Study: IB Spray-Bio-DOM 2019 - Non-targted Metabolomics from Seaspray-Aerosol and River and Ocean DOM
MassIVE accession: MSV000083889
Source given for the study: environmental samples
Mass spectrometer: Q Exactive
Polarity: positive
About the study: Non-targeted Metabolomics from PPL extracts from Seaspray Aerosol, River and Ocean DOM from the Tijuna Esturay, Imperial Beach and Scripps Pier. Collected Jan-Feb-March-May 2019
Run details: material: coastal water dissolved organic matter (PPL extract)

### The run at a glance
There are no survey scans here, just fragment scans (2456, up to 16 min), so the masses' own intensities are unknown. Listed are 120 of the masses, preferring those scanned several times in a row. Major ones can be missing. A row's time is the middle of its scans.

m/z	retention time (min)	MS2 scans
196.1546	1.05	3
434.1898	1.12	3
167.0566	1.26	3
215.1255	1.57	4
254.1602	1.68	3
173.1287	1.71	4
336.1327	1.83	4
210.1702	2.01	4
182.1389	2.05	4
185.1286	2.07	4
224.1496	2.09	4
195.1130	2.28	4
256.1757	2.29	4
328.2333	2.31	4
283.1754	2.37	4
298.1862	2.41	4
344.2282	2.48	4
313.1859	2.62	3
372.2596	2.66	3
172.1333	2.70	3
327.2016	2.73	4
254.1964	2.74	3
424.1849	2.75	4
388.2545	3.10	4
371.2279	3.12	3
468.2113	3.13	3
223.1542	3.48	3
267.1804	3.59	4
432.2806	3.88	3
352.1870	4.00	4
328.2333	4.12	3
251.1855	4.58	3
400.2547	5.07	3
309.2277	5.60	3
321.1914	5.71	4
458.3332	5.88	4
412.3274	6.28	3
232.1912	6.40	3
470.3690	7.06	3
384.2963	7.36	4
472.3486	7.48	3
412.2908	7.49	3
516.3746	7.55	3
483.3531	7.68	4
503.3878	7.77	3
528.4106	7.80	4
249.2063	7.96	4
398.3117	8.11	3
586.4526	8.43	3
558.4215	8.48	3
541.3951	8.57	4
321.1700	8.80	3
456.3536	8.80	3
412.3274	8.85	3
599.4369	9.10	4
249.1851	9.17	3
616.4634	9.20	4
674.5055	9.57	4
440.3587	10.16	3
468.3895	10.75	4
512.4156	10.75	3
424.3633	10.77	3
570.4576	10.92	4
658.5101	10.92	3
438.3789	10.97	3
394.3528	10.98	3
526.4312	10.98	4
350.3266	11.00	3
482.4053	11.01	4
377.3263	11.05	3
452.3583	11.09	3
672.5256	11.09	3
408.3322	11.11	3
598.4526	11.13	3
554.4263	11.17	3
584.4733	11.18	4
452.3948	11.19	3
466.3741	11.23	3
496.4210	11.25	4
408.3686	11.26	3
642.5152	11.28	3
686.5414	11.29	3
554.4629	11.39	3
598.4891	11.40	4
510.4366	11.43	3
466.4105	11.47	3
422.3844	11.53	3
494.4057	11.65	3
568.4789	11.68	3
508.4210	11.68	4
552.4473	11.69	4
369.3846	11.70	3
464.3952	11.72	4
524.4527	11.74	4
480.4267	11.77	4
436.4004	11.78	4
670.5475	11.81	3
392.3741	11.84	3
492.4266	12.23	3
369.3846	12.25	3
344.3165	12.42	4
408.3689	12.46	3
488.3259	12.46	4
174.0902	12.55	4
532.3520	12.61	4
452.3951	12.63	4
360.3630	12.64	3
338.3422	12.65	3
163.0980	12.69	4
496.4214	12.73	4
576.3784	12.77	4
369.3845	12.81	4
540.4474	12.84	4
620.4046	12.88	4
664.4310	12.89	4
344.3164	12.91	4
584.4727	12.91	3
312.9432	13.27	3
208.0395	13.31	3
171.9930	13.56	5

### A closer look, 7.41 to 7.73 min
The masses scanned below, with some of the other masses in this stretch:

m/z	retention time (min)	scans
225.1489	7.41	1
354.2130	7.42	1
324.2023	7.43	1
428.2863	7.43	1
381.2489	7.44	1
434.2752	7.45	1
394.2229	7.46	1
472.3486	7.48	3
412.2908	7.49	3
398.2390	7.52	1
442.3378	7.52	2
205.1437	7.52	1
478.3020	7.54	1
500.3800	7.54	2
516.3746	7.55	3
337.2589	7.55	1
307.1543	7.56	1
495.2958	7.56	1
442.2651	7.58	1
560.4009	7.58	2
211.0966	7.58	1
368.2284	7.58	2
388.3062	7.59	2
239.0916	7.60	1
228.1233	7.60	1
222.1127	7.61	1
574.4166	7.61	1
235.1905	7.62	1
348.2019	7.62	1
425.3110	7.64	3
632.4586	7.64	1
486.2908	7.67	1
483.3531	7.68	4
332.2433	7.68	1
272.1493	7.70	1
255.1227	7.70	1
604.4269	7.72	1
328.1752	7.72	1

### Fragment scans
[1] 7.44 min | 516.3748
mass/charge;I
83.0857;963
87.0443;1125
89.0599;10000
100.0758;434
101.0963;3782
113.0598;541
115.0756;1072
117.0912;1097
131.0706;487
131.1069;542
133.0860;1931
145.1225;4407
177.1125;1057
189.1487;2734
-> Likely formula C24H50O10 ([M+NH4]+, ion C24H54NO10+).
Ranked candidates for C24H50O10 [M+NH4]+: CCCCOCCOCCOCCOCCOCCOCCOCCOCCOCCOCC, p=0.22; not listed, p=0.78
Fragment ions: 189.1487 C10H21O3+; 177.1125 C8H17O4+; 145.1225 C8H17O2+; 131.1069 C7H15O2+; 131.0706 C6H11O3+; 117.0912 C6H13O2+; 115.0756 C6H11O2+; 113.0598 C6H9O2+; 101.0963 C6H13O+; 89.0599 C4H9O2+; 87.0443 C4H7O2+; 83.0857 C6H11+

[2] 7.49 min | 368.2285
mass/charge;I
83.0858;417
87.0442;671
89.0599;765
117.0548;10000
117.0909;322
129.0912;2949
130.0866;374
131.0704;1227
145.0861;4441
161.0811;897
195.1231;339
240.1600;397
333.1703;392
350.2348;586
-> Likely formula C16H30O8 ([M+NH4]+, ion C16H34NO8+).
Ranked candidates for C16H30O8 [M+NH4]+: CCOC(=O)CCOCCOCCOCCOCCC(=O)OCC, p=0.10; not listed, p=0.90
Fragment ions: 161.0811 C7H13O4+; 145.0861 C7H13O3+; 131.0704 C6H11O3+; 129.0912 C7H13O2+; 117.0548 C5H9O3+; 89.0599 C4H9O2+; 87.0442 C4H7O2+; 83.0858 C6H11+

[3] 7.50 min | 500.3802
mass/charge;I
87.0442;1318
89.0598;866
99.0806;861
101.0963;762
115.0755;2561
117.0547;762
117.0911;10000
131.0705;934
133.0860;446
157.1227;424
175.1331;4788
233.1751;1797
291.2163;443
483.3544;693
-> [M+NH4]+ of C24H50O9, probably PPG (8), CC(O)COC(C)COC(C)COC(C)COC(C)COC(C)COC(C)COC(C)CO. Likely class: Organooxygen compounds.
Ranked candidates for C24H50O9 [M+NH4]+: PPG (8), CC(O)COC(C)COC(C)COC(C)COC(C)COC(C)COC(C)COC(C)CO, p=0.75; OCCCOCCCOCCCOCCCOCCCOCCCOCCCOCCCO, p=0.05; CC(O)COC(C)COC(C)COC(C)COCC(C)OCC(C)OCC(C)OCC(C)O, p=0.04; not listed, p=0.16
Fragment ions: 483.3544 C24H51O9+; 233.1751 C12H25O4+; 175.1331 C9H19O3+; 157.1227 C9H17O2+; 131.0705 C6H11O3+; 117.0911 C6H13O2+; 117.0547 C5H9O3+; 115.0755 C6H11O2+; 101.0963 C6H13O+; 99.0806 C6H11O+; 89.0598 C4H9O2+ from *COC(C)CO; 87.0442 C4H7O2+

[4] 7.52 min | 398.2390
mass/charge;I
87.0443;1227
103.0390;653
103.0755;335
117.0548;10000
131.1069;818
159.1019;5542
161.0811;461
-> Likely formula C17H32O9 ([M+NH4]+, ion C17H36NO9+). This scan alone may not settle the call.
Fragment ions: 161.0811 C7H13O4+; 159.1019 C8H15O3+; 131.1069 C7H15O2+; 117.0548 C5H9O3+; 103.0390 C4H7O3+; 87.0443 C4H7O2+

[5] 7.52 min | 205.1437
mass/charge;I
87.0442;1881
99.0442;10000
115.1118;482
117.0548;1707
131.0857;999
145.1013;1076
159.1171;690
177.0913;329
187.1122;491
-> Likely formula C10H20O4 ([M+H]+, ion C10H21O4+).
Fragment ions: 117.0548 C5H9O3+; 115.1118 C7H15O+; 99.0442 C5H7O2+; 87.0442 C4H7O2+

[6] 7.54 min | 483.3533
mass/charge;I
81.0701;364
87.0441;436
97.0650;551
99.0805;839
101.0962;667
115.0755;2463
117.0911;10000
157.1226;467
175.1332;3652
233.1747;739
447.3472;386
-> Likely PPG (8), CC(O)COC(C)COC(C)COC(C)COC(C)COC(C)COC(C)COC(C)CO or a close isomer (C24H50O9, [M+H]+).
Ranked candidates for C24H50O9 [M+H]+: PPG (8), CC(O)COC(C)COC(C)COC(C)COC(C)COC(C)COC(C)COC(C)CO, p=0.32; CC(O)COC(C)COC(C)COC(C)COCC(C)OCC(C)OCC(C)OCC(C)O, p=0.06; not listed, p=0.62
Fragment ions: 233.1747 C12H25O4+; 175.1332 C9H19O3+; 157.1226 C9H17O2+; 117.0911 C6H13O2+; 115.0755 C6H11O2+; 101.0962 C6H13O+; 99.0805 C6H11O+; 97.0650 C6H9O+; 87.0441 C4H7O2+

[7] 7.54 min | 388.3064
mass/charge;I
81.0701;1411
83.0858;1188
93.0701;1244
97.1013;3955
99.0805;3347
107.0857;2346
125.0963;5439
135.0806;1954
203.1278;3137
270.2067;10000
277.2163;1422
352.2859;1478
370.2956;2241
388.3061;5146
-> Best ion formula, uncertain: C21H42NO5+.
Fragment ions: 388.3061 C21H42NO5+ precursor; 370.2956 C21H40NO4+; 352.2859 C21H38NO3+; 277.2163 C18H29O2+; 270.2067 C15H28NO3+; 203.1278 C10H19O4+; 135.0806 C9H11O+; 125.0963 C8H13O+; 107.0857 C8H11+; 99.0805 C6H11O+; 97.1013 C7H13+; 93.0701 C7H9+; 83.0858 C6H11+; 81.0701 C6H9+

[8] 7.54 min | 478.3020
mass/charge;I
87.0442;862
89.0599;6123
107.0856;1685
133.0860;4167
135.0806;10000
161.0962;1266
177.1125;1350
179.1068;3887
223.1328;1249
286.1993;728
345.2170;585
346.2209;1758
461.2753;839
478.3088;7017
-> Low-mass fragments fit 135.0806 C9H11O+, 107.0856 C8H11+, 89.0599 C4H9O2+, 87.0442 C4H7O2+. Commonly read as 89.0599 (polyethylene glycol unit), though other structures fit. No confident formula. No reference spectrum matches.

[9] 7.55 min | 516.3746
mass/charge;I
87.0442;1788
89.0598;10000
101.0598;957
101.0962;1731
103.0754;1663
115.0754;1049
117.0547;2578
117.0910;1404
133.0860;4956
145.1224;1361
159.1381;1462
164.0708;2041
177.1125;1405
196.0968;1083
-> Composition C24H54NO10+; not identified further. Likely class: Organooxygen compounds.
Fragment ions: 196.0968 C10H14NO3+; 177.1125 C8H17O4+; 164.0708 C9H10NO2+; 159.1381 C9H19O2+; 145.1224 C8H17O2+; 117.0910 C6H13O2+; 117.0547 C5H9O3+; 115.0754 C6H11O2+; 103.0754 C5H11O2+; 101.0962 C6H13O+; 101.0598 C5H9O2+; 89.0598 C4H9O2+; 87.0442 C4H7O2+

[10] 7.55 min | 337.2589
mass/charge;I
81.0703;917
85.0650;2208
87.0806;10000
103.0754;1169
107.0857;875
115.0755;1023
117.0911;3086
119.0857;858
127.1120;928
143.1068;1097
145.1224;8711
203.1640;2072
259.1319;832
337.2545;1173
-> [M+H]+ of C17H36O6; a weak lead is CCOCC(C)OCC(C)OCC(C)OCC(C)OCC(C)O or something close to it.
Ranked candidates for C17H36O6 [M+H]+: CCOCC(C)OCC(C)OCC(C)OCC(C)OCC(C)O, p=0.34; CCOC(C)COC(C)COC(C)COC(C)COC(C)CO, p=0.08; not listed, p=0.58
Fragment ions: 203.1640 C11H23O3+; 145.1224 C8H17O2+; 143.1068 C8H15O2+; 127.1120 C8H15O+; 119.0857 C9H11+; 117.0911 C6H13O2+; 115.0755 C6H11O2+; 107.0857 C8H11+; 103.0754 C5H11O2+; 87.0806 C5H11O+; 85.0650 C5H9O+; 81.0703 C6H9+

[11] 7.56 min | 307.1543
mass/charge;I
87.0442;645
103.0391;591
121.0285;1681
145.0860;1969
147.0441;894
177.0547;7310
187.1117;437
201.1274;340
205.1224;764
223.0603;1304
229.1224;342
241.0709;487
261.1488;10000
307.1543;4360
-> Composition C17H23O5+; not identified further.
Fragment ions: 307.1543 C17H23O5+ precursor; 261.1488 C16H21O3+; 223.0603 C11H11O5+; 205.1224 C13H17O2+; 187.1117 C13H15O+; 177.0547 C10H9O3+; 147.0441 C9H7O2+; 145.0860 C7H13O3+; 121.0285 C7H5O2+; 103.0391 C4H7O3+; 87.0442 C4H7O2+

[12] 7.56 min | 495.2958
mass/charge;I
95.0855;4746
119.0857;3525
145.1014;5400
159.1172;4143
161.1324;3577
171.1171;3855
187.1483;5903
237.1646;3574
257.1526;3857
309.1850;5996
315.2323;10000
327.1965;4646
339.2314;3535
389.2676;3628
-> Best ion formula, uncertain: C27H43O8+. This spectrum alone may not be enough to confirm it.
Fragment ions: 315.2323 C21H31O2+; 237.1646 C18H21+; 187.1483 C14H19+; 171.1171 C13H15+; 161.1324 C12H17+; 159.1172 C12H15+; 145.1014 C11H13+; 119.0857 C9H11+; 95.0855 C7H11+

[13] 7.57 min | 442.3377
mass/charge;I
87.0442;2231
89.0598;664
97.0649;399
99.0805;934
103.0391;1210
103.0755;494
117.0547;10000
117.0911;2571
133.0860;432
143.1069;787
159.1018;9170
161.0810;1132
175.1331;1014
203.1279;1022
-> Likely formula C21H44O8 ([M+NH4]+, ion C21H48NO8+).
Fragment ions: 203.1279 C10H19O4+; 175.1331 C9H19O3+; 161.0810 C7H13O4+; 159.1018 C8H15O3+; 143.1069 C8H15O2+; 117.0911 C6H13O2+; 117.0547 C5H9O3+; 103.0755 C5H11O2+; 103.0391 C4H7O3+; 99.0805 C6H11O+; 89.0598 C4H9O2+; 87.0442 C4H7O2+

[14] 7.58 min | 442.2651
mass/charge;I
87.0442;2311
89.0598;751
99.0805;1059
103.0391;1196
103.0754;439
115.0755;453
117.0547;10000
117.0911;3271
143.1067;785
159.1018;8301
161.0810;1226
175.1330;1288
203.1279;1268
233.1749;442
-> Best ion formula, uncertain: C19H40NO10+.
Fragment ions: 233.1749 C12H25O4+; 203.1279 C10H19O4+; 175.1330 C9H19O3+; 161.0810 C7H13O4+; 159.1018 C8H15O3+; 143.1067 C8H15O2+; 117.0911 C6H13O2+; 117.0547 C5H9O3+; 115.0755 C6H11O2+; 103.0754 C5H11O2+; 103.0391 C4H7O3+; 99.0805 C6H11O+; 89.0598 C4H9O2+; 87.0442 C4H7O2+

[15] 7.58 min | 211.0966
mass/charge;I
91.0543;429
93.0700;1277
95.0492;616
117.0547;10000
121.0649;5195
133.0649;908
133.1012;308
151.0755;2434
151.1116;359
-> Likely formula C11H14O4 ([M+H]+, ion C11H15O4+).
Fragment ions: 151.0755 C9H11O2+; 133.0649 C9H9O+; 121.0649 C8H9O+; 117.0547 C5H9O3+; 95.0492 C6H7O+; 93.0700 C7H9+; 91.0543 C7H7+

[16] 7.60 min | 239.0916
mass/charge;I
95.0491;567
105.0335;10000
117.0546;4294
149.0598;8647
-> Likely formula C12H14O5 ([M+H]+, ion C12H15O5+). Likely class: Benzene and substituted derivatives.
Fragment ions: 149.0598 C9H9O2+; 117.0546 C5H9O3+; 105.0335 C7H5O+; 95.0491 C6H7O+

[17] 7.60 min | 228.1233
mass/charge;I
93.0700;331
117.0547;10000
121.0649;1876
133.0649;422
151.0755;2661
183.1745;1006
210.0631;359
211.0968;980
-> Comes out with scan 15, and together they fit one molecule, C11H14O4, as [M+H]+ there and [M+NH4]+ here. The ion is then C11H18NO4+.
Fragment ions: 211.0968 C11H15O4+; 151.0755 C9H11O2+; 133.0649 C9H9O+; 121.0649 C8H9O+; 117.0547 C5H9O3+

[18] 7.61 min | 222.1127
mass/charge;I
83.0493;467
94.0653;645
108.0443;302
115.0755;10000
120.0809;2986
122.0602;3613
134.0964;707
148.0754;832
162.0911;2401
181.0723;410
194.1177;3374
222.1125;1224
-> Composition C12H16NO3+; not identified further.
Fragment ions: 222.1125 C12H16NO3+ precursor; 194.1177 C11H16NO2+; 162.0911 C10H12NO+; 148.0754 C9H10NO+; 134.0964 C9H12N+; 122.0602 C7H8NO+; 120.0809 C8H10N+; 115.0755 C6H11O2+; 94.0653 C6H8N+; 83.0493 C5H7O+

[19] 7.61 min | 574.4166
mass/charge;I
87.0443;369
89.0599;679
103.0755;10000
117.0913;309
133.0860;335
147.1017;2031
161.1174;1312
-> Best ion formula, uncertain: C27H60NO11+.
Fragment ions: 161.1174 C8H17O3+; 147.1017 C7H15O3+; 103.0755 C5H11O2+; 89.0599 C4H9O2+

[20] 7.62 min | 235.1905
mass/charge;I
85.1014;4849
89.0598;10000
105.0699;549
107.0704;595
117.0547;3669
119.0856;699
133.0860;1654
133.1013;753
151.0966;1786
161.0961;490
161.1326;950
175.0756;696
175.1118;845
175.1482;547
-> Likely formula C12H26O4 ([M+H]+, ion C12H27O4+).
Ranked candidates for C12H26O4 [M+H]+: 2-[2-(2-hexoxyethoxy)ethoxy]ethanol, CCCCCCOCCOCCOCCO, p=0.24; not listed, p=0.76
Fragment ions: 151.0966 C6H15O4+; 119.0856 C9H11+; 117.0547 C5H9O3+; 107.0704 C4H11O3+; 105.0699 C8H9+; 89.0598 C4H9O2+; 85.1014 C6H13+

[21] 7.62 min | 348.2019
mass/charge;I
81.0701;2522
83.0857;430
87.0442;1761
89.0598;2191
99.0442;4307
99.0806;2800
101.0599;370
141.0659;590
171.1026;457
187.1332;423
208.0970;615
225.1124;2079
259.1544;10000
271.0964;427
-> Likely formula C16H26O7 ([M+NH4]+, ion C16H30NO7+).
Fragment ions: 259.1544 C13H23O5+; 187.1332 C10H19O3+; 171.1026 C9H15O3+; 99.0806 C6H11O+; 99.0442 C5H7O2+; 89.0598 C4H9O2+; 87.0442 C4H7O2+; 83.0857 C6H11+; 81.0701 C6H9+

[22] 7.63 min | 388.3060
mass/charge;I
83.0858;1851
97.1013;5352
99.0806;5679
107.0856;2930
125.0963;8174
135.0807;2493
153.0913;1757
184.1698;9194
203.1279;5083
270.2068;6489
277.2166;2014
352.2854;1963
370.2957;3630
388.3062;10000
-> Best ion formula, uncertain: C21H42NO5+.
Fragment ions: 388.3062 C21H42NO5+ precursor; 370.2957 C21H40NO4+; 352.2854 C21H38NO3+; 277.2166 C18H29O2+; 270.2068 C15H28NO3+; 203.1279 C10H19O4+; 184.1698 C11H22NO+; 153.0913 C9H13O2+; 135.0807 C9H11O+; 125.0963 C8H13O+; 107.0856 C8H11+; 99.0806 C6H11O+; 97.1013 C7H13+; 83.0858 C6H11+

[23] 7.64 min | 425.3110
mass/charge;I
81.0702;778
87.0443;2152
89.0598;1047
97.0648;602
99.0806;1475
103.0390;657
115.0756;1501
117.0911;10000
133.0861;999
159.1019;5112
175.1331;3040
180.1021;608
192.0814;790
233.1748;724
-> Likely PPG (7), CC(O)COC(C)COC(C)COC(C)COC(C)COC(C)COC(C)CO or a close isomer (C21H44O8, [M+H]+). Likely class: Organooxygen compounds.
Ranked candidates for C21H44O8 [M+H]+: PPG (7), CC(O)COC(C)COC(C)COC(C)COC(C)COC(C)COC(C)CO, p=0.29; CC(O)COCC(C)OCC(C)OCC(C)OCC(C)OCC(C)OCC(C)O, p=0.05; OCCCOCCCOCCCOCCCOCCCOCCCOCCCO, p=0.04; not listed, p=0.62
Fragment ions: 233.1748 C12H25O4+; 175.1331 C9H19O3+; 159.1019 C8H15O3+; 117.0911 C6H13O2+; 115.0756 C6H11O2+; 103.0390 C4H7O3+; 99.0806 C6H11O+; 97.0648 C6H9O+; 89.0598 C4H9O2+; 87.0443 C4H7O2+; 81.0702 C6H9+

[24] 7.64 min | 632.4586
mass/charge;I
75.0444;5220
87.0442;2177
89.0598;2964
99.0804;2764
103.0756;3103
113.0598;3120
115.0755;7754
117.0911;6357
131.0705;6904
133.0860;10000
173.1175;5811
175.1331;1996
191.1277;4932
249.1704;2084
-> Likely formula C30H62O12 ([M+NH4]+, ion C30H66NO12+).
Fragment ions: 249.1704 C12H25O5+; 191.1277 C9H19O4+; 175.1331 C9H19O3+; 173.1175 C9H17O3+; 131.0705 C6H11O3+; 117.0911 C6H13O2+; 115.0755 C6H11O2+; 113.0598 C6H9O2+; 103.0756 C5H11O2+; 99.0804 C6H11O+; 89.0598 C4H9O2+; 87.0442 C4H7O2+; 75.0444 C3H7O2+

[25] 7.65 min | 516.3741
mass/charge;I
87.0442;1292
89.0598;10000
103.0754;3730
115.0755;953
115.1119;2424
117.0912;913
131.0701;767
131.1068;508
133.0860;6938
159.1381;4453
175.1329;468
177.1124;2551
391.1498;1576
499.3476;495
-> Likely formula C24H50O10 ([M+NH4]+, ion C24H54NO10+).
Fragment ions: 499.3476 C24H51O10+; 177.1124 C8H17O4+; 175.1329 C9H19O3+; 159.1381 C9H19O2+; 131.1068 C7H15O2+; 131.0701 C6H11O3+; 117.0912 C6H13O2+; 115.1119 C7H15O+; 115.0755 C6H11O2+; 103.0754 C5H11O2+; 89.0598 C4H9O2+; 87.0442 C4H7O2+

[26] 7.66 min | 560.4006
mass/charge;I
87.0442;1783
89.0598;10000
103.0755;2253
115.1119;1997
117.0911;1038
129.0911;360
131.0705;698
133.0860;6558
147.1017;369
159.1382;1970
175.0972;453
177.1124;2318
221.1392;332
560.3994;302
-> Likely formula C26H54O11 ([M+NH4]+, ion C26H58NO11+). Likely class: Organooxygen compounds.
Fragment ions: 560.3994 C26H58NO11+ precursor; 177.1124 C8H17O4+; 175.0972 C8H15O4+; 159.1382 C9H19O2+; 131.0705 C6H11O3+; 117.0911 C6H13O2+; 115.1119 C7H15O+; 103.0755 C5H11O2+; 89.0598 C4H9O2+; 87.0442 C4H7O2+

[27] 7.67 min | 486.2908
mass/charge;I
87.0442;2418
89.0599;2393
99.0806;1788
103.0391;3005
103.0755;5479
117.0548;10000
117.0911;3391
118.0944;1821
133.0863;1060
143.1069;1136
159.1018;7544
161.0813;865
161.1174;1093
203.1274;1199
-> Best ion formula, uncertain: C21H44NO11+.
Fragment ions: 203.1274 C10H19O4+; 161.1174 C8H17O3+; 161.0813 C7H13O4+; 159.1018 C8H15O3+; 143.1069 C8H15O2+; 117.0911 C6H13O2+; 117.0548 C5H9O3+; 103.0755 C5H11O2+; 103.0391 C4H7O3+; 99.0806 C6H11O+; 89.0599 C4H9O2+; 87.0442 C4H7O2+

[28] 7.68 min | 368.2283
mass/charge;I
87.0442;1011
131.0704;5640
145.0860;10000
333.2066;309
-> Likely formula C16H30O8 ([M+NH4]+, ion C16H34NO8+).
Fragment ions: 145.0860 C7H13O3+; 131.0704 C6H11O3+; 87.0442 C4H7O2+

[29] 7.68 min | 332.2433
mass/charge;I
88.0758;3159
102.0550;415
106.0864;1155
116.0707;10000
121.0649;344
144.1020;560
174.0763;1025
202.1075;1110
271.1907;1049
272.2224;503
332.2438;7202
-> Likely formula C17H33NO5 ([M+H]+, ion C17H34NO5+).
Fragment ions: 332.2438 C17H34NO5+ precursor; 272.2224 C15H30NO3+; 271.1907 C15H27O4+; 202.1075 C9H16NO4+; 174.0763 C7H12NO4+; 144.1020 C7H14NO2+; 116.0707 C5H10NO2+; 106.0864 C4H12NO2+; 102.0550 C4H8NO2+; 88.0758 C4H10NO+

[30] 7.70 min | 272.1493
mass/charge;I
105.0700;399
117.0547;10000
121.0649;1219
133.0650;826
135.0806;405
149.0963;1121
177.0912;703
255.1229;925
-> Likely formula C13H18O5 ([M+NH4]+, ion C13H22NO5+).
Fragment ions: 255.1229 C13H19O5+; 177.0912 C11H13O2+; 149.0963 C10H13O+; 135.0806 C9H11O+; 133.0650 C9H9O+; 121.0649 C8H9O+; 117.0547 C5H9O3+

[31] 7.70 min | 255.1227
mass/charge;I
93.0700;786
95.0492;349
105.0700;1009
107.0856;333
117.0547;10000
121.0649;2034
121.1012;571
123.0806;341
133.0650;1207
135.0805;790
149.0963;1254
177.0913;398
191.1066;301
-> Elutes with scan 30, and together they fit one molecule, C13H18O5, as [M+NH4]+ there and [M+H]+ here. That would make the ion C13H19O5+.
Fragment ions: 149.0963 C10H13O+; 135.0805 C9H11O+; 133.0650 C9H9O+; 121.1012 C9H13+; 121.0649 C8H9O+; 117.0547 C5H9O3+; 105.0700 C8H9+; 93.0700 C7H9+

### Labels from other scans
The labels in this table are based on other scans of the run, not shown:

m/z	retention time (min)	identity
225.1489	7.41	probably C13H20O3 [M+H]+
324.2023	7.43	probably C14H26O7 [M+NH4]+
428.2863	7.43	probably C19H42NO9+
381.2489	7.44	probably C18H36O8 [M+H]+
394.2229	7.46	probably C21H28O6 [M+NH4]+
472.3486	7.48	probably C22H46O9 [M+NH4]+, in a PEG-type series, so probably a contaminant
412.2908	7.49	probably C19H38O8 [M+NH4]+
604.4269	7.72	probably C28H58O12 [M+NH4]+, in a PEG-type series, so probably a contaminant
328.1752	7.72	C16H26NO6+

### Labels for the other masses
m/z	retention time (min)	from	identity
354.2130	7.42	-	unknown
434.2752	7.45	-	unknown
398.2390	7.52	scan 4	probably C17H32O9 [M+NH4]+
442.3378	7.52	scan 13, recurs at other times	probably C21H44O8 [M+NH4]+ (perhaps background, or a peak's tail)
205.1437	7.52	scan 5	probably C10H20O4 [M+H]+
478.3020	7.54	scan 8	unknown
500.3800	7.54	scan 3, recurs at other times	likely PPG (8), C24H50O9 [M+NH4]+, usually a lab contaminant (perhaps background, or a peak's tail)
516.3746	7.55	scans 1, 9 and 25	probably C24H50O10 [M+NH4]+, in a PEG-type series, so probably a contaminant
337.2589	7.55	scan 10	tentatively CCOCC(C)OCC(C)OCC(C)OCC(C)OCC(C)O or an isomer, C17H36O6 [M+H]+, usually a lab contaminant
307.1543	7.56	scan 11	C17H23O5+
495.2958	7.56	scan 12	tentatively C27H43O8+
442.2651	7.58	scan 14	tentatively C19H40NO10+
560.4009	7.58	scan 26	probably C26H54O11 [M+NH4]+, in a PEG-type series, so probably a contaminant
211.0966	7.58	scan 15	probably C11H14O4 [M+H]+
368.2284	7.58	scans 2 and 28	probably C16H30O8 [M+NH4]+
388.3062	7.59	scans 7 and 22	tentatively C21H42NO5+
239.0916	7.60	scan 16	probably C12H14O5 [M+H]+
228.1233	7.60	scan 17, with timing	probably [M+NH4]+ of the molecule that gives 211.0966 (C11H14O4)
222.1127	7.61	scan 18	C12H16NO3+
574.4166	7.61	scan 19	tentatively C27H60NO11+
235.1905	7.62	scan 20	probably C12H26O4 [M+H]+
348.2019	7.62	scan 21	probably C16H26O7 [M+NH4]+, in a PEG-type series, so probably a contaminant
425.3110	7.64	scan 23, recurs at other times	likely PPG (7) or an isomer, C21H44O8 [M+H]+, usually a lab contaminant (perhaps background, or a peak's tail)
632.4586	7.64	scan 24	probably C30H62O12 [M+NH4]+
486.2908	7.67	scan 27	tentatively C21H44NO11+
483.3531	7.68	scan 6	likely PPG (8) or an isomer, C24H50O9 [M+H]+, usually a lab contaminant
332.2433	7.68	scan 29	probably C17H33NO5 [M+H]+
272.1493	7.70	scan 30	probably C13H18O5 [M+NH4]+, in a PEG-type series, so probably a contaminant
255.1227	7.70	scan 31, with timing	probably [M+H]+ of the molecule that gives 272.1493 (C13H18O5), in a PEG-type series, so probably a contaminant

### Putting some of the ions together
- At 7.58 min, 2 masses probably come from one molecule, C11H14O4: 211.0966 [M+H]+ and 228.1233 [M+NH4]+.
- At 7.70 min, 2 masses probably come from one molecule, C13H18O5, in a PEG-type series, so probably a contaminant: 272.1493 [M+NH4]+ and 255.1227 [M+H]+.